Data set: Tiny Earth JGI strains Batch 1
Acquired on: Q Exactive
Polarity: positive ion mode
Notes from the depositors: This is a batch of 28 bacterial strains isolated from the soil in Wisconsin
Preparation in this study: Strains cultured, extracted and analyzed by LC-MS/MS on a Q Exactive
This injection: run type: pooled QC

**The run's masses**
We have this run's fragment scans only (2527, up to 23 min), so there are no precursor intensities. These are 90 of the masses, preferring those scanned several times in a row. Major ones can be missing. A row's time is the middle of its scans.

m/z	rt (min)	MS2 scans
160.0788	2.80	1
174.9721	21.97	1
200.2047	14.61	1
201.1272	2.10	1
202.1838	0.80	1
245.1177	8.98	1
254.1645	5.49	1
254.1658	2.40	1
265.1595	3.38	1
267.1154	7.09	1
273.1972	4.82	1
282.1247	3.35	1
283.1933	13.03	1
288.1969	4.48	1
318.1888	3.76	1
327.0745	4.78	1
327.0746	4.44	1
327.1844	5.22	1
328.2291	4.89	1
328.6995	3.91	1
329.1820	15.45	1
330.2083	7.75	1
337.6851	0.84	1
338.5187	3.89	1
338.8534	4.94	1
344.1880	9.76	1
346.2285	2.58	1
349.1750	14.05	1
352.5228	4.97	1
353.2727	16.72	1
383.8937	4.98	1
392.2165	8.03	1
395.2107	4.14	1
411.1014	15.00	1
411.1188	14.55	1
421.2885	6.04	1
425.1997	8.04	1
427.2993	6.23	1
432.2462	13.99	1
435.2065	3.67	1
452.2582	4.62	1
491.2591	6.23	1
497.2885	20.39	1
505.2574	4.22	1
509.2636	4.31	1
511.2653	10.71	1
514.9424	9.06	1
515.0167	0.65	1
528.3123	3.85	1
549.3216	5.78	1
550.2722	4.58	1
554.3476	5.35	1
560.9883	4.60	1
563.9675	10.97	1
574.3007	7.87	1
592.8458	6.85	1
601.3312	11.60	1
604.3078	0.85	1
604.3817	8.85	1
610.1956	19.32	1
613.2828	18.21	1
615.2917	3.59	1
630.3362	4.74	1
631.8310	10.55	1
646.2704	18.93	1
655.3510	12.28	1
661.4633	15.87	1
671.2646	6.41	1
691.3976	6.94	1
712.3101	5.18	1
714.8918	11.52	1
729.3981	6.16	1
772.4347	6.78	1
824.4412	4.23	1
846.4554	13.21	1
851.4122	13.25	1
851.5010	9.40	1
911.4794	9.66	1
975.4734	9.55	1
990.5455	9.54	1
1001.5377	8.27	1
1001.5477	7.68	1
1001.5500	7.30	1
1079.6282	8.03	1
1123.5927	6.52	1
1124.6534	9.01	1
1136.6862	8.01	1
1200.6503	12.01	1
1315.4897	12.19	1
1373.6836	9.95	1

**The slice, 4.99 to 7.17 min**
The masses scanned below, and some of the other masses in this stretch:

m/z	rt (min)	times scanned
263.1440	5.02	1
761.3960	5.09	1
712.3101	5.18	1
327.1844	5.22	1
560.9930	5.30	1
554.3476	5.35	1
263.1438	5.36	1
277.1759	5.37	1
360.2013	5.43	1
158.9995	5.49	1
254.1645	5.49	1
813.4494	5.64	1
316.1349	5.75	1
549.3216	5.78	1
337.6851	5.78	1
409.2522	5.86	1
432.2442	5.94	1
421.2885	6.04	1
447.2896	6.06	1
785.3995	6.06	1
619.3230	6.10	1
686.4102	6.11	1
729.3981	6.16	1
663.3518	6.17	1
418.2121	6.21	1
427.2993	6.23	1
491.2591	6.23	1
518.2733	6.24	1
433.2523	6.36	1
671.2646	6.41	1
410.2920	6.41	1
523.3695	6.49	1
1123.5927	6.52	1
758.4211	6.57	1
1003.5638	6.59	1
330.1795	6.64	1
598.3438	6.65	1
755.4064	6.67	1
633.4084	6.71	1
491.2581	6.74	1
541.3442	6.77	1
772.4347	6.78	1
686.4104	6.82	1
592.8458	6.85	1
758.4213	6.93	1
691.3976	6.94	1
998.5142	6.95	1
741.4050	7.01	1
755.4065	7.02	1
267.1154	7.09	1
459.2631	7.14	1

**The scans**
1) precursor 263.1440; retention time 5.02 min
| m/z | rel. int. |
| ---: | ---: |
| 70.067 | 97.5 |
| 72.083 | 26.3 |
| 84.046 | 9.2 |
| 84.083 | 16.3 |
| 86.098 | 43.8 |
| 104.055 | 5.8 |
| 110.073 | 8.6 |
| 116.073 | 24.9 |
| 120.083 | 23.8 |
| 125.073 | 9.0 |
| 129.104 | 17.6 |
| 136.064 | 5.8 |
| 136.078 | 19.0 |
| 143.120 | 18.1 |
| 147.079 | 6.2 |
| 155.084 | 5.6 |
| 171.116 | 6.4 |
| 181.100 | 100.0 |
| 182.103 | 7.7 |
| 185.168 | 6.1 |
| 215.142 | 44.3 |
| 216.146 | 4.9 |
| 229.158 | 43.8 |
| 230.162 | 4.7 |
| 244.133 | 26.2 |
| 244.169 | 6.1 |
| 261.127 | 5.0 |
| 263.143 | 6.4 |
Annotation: Ion formula probably C11H23N2O3S+. Some main peaks are unassigned, so the spectrum may be mixed.

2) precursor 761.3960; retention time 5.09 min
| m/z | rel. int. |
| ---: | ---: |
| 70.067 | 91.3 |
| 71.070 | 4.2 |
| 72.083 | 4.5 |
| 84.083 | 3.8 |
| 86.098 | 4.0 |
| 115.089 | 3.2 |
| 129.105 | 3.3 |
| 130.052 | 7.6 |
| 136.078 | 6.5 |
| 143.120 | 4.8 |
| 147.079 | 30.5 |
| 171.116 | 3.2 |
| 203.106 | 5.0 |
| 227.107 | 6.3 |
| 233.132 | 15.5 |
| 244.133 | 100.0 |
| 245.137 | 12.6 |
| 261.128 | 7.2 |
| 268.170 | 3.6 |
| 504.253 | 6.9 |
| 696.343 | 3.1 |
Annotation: Ion formula probably C34H53N10O10+.
Assigned peaks:
- 147.079 C8H9N3+•
- 233.132 C18H17+
- 504.253 C18H34N9O8+

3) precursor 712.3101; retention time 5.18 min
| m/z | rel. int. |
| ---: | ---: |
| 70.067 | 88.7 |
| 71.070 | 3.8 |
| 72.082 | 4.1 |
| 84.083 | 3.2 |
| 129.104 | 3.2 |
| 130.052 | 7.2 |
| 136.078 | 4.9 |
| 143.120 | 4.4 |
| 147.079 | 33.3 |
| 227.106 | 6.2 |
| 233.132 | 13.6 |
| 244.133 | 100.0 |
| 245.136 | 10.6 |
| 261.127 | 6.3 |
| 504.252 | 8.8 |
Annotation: Ion formula probably C29H46N9O10S+.
Assigned peaks:
- 147.079 C8H9N3+•
- 233.132 C10H21N2O2S+

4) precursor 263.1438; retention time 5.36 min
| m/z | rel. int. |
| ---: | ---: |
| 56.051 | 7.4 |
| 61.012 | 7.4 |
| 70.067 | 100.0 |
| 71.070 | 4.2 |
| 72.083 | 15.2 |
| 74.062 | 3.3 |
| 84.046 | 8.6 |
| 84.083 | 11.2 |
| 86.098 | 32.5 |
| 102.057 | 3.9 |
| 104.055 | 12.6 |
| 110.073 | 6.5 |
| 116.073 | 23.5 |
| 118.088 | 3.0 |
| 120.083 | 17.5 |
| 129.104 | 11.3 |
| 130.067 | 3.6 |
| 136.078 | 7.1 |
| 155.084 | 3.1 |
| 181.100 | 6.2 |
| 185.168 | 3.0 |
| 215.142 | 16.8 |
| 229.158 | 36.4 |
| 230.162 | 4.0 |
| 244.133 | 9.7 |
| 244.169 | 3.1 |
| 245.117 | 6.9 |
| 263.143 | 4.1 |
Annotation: C11H23N2O3S+; most likely C11H22N2O3S as [M+H]+. No structure assigned. Some main peaks are unassigned, so the spectrum may be mixed.

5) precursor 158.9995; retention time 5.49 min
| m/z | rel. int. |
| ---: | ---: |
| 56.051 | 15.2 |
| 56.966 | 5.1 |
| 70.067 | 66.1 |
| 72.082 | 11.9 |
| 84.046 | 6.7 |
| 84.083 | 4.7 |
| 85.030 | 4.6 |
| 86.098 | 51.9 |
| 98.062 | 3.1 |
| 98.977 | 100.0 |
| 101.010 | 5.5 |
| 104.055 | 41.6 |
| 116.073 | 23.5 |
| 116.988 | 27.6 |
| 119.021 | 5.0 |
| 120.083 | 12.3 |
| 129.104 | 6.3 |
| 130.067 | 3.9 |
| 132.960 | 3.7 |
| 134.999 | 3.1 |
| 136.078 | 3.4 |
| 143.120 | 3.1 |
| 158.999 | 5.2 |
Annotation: Mass differences fit C2H2O to 116.988, C2H4O2 to 98.977. Formula: undetermined. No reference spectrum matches.

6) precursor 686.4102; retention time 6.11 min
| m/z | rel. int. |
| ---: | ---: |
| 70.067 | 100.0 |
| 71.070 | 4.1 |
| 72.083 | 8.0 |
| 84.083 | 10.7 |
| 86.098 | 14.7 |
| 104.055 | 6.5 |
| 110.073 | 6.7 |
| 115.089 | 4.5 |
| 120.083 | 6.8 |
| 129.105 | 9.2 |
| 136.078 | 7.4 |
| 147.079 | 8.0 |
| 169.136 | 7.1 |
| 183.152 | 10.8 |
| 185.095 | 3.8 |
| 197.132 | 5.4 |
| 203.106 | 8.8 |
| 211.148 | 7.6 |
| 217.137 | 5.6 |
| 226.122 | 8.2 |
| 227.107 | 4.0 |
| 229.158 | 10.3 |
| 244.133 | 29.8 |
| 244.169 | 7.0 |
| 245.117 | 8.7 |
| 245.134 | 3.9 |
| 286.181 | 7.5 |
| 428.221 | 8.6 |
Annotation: Ion formula probably C31H56N7O10+. This ion alone may not settle the call. Some main peaks are unassigned, so the spectrum may be mixed.

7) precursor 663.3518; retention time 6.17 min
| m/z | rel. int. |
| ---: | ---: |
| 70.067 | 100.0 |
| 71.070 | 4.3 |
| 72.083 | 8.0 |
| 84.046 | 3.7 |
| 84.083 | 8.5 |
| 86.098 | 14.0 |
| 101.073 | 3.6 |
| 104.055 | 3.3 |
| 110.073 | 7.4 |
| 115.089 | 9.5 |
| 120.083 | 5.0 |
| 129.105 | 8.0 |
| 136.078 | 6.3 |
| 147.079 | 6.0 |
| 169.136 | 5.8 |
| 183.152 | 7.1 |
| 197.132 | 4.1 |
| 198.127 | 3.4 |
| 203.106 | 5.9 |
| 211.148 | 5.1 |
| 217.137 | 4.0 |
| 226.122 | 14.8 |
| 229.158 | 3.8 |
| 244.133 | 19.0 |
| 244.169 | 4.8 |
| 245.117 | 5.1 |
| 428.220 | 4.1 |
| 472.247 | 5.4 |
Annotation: Ion formula probably C35H47N6O7+. Some main peaks are unassigned, so the spectrum may be mixed.

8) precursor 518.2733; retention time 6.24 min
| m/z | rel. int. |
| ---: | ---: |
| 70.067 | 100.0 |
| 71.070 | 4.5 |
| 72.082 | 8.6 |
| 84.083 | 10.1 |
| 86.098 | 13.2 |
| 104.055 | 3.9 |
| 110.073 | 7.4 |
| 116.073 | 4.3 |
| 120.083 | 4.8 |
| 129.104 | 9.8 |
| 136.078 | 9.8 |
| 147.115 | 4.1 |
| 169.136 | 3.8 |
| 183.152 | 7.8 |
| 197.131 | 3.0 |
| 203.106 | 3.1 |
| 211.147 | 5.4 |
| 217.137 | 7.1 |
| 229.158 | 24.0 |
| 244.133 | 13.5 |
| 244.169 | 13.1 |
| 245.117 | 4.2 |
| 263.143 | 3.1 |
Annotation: The ion is C24H36N7O6+. A better scan would help confirm this. Some main peaks are unassigned, so the spectrum may be mixed.

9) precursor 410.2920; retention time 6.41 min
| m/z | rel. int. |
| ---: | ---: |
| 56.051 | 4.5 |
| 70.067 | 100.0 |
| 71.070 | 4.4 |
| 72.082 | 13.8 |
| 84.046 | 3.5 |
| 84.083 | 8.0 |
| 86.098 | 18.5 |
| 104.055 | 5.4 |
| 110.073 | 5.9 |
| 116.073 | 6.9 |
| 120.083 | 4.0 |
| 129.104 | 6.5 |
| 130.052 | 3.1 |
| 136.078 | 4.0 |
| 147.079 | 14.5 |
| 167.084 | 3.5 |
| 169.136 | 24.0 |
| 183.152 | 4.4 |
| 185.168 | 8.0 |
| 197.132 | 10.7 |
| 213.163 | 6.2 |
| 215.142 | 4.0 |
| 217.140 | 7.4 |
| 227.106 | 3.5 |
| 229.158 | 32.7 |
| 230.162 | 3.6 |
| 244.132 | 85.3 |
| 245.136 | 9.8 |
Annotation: Ion formula probably C23H40NO5+. The call may need more than this one scan. Some main peaks are unassigned, so the spectrum may be mixed.

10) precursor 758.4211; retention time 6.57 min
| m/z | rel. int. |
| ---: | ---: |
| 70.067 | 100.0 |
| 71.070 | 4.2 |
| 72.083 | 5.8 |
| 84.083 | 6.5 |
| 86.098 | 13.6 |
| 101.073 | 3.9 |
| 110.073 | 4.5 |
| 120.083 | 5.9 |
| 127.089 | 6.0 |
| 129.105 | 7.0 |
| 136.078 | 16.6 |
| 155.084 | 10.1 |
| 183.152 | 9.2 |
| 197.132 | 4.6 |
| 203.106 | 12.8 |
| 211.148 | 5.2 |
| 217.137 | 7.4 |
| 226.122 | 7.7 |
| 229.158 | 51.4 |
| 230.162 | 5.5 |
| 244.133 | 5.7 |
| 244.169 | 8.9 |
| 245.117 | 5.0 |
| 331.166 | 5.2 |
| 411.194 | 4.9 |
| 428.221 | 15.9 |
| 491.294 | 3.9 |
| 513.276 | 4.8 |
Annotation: Ion formula probably C36H56N9O9+. This ion alone may not settle the call. Some main peaks are unassigned, so the spectrum may be mixed.

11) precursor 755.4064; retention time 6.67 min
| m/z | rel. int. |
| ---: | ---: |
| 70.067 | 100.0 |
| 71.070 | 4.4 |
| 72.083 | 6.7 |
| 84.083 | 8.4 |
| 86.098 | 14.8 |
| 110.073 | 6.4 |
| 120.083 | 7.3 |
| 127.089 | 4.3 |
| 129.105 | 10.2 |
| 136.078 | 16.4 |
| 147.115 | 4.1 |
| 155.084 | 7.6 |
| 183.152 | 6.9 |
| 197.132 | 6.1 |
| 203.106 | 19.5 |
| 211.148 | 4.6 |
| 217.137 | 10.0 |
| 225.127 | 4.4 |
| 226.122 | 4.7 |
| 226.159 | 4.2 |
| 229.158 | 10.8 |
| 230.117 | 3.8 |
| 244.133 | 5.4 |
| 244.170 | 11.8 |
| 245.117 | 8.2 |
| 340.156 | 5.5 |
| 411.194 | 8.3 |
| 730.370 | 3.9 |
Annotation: Ion formula probably C35H56N8NaO9+. This ion alone may not settle the call. Some main peaks are unassigned, so the spectrum may be mixed.

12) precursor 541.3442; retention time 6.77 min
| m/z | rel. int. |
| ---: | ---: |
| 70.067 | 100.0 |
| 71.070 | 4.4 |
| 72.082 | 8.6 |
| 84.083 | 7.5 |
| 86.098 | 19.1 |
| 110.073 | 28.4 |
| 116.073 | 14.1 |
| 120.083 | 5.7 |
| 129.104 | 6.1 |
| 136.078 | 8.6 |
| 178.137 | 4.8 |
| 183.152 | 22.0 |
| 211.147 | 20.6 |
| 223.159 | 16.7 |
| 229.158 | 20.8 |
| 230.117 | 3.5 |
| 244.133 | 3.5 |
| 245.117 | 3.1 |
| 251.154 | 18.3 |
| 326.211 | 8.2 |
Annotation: Ion formula probably C26H46N5O7+. What was isolated is the M+1 isotope of that ion.

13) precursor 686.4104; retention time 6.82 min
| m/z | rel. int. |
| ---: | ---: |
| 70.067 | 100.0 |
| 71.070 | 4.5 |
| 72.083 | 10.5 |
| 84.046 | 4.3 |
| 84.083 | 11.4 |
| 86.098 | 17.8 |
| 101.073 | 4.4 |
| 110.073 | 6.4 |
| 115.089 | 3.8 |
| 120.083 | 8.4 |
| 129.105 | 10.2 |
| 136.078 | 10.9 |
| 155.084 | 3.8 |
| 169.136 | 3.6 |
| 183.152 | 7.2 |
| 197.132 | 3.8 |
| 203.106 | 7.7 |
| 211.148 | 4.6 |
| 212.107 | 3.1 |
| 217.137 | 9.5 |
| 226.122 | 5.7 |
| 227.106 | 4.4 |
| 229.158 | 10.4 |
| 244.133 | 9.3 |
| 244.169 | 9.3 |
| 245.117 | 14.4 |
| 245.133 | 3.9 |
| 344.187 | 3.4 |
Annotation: Ion formula probably C31H56N7O10+. This ion alone may not settle the call. Some main peaks are unassigned, so the spectrum may be mixed.

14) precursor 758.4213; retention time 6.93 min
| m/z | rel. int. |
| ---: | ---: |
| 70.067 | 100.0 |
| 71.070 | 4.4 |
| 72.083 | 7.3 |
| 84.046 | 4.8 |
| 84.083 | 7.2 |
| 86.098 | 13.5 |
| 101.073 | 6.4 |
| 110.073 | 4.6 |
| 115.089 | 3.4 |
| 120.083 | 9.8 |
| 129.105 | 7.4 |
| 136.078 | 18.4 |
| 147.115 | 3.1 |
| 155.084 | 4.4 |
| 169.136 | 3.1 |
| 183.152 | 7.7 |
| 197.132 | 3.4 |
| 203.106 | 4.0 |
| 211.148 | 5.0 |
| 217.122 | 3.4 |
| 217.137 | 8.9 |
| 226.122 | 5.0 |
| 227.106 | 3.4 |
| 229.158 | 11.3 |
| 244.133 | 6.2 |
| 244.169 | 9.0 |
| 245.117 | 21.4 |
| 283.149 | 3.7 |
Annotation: Ion formula probably C36H56N9O9+. This ion alone may not settle the call. Some main peaks are unassigned, so the spectrum may be mixed.

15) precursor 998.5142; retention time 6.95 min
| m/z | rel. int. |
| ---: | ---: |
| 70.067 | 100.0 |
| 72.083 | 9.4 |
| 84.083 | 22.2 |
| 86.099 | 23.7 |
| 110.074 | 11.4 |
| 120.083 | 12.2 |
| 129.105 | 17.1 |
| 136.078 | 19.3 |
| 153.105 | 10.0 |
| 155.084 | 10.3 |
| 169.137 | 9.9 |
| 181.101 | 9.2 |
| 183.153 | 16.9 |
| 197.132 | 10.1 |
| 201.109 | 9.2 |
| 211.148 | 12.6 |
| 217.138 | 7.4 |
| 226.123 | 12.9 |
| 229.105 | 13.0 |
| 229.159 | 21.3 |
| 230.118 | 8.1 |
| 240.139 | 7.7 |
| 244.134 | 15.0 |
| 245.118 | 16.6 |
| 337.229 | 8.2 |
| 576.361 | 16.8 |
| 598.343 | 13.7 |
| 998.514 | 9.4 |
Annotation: Ion formula probably C46H69N12O13+. What was isolated is the M+1 isotope of that ion.

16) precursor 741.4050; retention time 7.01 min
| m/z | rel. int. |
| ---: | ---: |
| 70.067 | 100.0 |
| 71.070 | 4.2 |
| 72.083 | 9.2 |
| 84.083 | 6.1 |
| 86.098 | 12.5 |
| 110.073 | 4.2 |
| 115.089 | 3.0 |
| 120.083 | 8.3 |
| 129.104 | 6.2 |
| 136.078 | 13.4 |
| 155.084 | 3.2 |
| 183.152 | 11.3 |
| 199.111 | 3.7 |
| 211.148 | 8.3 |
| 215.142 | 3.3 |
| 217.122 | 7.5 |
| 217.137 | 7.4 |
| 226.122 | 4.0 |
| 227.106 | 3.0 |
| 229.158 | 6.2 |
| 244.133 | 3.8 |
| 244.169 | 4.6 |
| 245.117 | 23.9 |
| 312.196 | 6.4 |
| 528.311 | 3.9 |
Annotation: Ion formula probably C34H57N6O12+. The call may need more than this one scan. Some main peaks are unassigned, so the spectrum may be mixed.

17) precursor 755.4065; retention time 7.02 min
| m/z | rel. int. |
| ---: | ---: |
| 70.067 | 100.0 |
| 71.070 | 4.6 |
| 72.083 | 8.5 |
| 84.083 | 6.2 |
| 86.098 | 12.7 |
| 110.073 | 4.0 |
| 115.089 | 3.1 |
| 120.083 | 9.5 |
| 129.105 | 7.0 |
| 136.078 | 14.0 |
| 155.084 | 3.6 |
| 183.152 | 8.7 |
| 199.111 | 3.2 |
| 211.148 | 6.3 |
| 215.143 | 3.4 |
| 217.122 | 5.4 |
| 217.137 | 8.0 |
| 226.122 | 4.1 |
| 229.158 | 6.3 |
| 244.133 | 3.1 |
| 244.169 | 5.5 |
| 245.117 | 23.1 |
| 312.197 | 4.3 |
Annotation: Ion formula probably C35H56N8NaO9+. This ion alone may not settle the call. Some main peaks are unassigned, so the spectrum may be mixed.

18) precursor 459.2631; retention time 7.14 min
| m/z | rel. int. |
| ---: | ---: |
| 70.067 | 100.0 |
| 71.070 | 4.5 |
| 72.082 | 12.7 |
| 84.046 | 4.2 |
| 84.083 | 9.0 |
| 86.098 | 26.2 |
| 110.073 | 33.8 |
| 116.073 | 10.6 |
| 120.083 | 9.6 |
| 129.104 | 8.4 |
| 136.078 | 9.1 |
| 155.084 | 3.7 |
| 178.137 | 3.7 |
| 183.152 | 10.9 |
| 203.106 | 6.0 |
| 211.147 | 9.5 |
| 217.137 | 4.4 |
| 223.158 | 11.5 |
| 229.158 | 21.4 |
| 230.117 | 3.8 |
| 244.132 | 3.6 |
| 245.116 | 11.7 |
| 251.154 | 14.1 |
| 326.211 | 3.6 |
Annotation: Ion formula probably C24H35N4O5+. A better scan would help confirm this. Some main peaks are unassigned, so the spectrum may be mixed.

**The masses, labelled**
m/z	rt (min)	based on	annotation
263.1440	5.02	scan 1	tentatively C11H23N2O3S+ (the spectrum may be mixed)
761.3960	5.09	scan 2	tentatively C34H53N10O10+
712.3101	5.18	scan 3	tentatively C29H46N9O10S+
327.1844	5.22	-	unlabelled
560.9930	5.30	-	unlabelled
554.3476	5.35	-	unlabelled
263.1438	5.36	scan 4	probably C11H22N2O3S [M+H]+ (the spectrum may be mixed)
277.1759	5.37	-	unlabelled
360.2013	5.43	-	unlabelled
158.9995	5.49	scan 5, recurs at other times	unlabelled (perhaps background, or a peak's tail)
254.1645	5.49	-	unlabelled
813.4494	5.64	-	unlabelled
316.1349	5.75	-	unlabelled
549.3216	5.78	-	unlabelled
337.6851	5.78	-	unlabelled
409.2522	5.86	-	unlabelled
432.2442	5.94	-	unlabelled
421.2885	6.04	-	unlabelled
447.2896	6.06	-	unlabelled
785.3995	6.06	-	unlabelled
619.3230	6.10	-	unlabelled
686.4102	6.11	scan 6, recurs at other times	tentatively C31H56N7O10+ (the spectrum may be mixed) (perhaps background, or a peak's tail)
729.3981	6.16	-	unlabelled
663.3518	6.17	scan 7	tentatively C35H47N6O7+ (the spectrum may be mixed)
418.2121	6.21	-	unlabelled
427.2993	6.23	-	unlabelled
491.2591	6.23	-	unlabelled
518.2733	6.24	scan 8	probably C24H36N7O6+ (the spectrum may be mixed)
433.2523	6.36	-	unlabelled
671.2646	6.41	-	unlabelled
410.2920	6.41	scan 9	tentatively C23H40NO5+ (the spectrum may be mixed)
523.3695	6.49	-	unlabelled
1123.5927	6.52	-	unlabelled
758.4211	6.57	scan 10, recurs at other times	tentatively C36H56N9O9+ (the spectrum may be mixed) (perhaps background, or a peak's tail)
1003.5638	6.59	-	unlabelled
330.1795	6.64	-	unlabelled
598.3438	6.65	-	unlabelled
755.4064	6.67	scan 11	tentatively C35H56N8NaO9+ (the spectrum may be mixed)
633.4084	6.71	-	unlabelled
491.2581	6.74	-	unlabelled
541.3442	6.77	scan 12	perhaps an isotope peak of C26H46N5O7+
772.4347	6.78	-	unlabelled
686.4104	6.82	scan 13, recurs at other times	tentatively C31H56N7O10+ (the spectrum may be mixed) (perhaps background, or a peak's tail)
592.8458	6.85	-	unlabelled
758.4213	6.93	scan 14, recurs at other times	tentatively C36H56N9O9+ (the spectrum may be mixed) (perhaps background, or a peak's tail)
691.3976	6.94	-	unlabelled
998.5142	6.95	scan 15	perhaps an isotope peak of C46H69N12O13+
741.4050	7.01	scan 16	tentatively C34H57N6O12+ (the spectrum may be mixed)
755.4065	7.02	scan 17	tentatively C35H56N8NaO9+ (the spectrum may be mixed)
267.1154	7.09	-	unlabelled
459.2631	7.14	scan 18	tentatively C24H35N4O5+ (the spectrum may be mixed)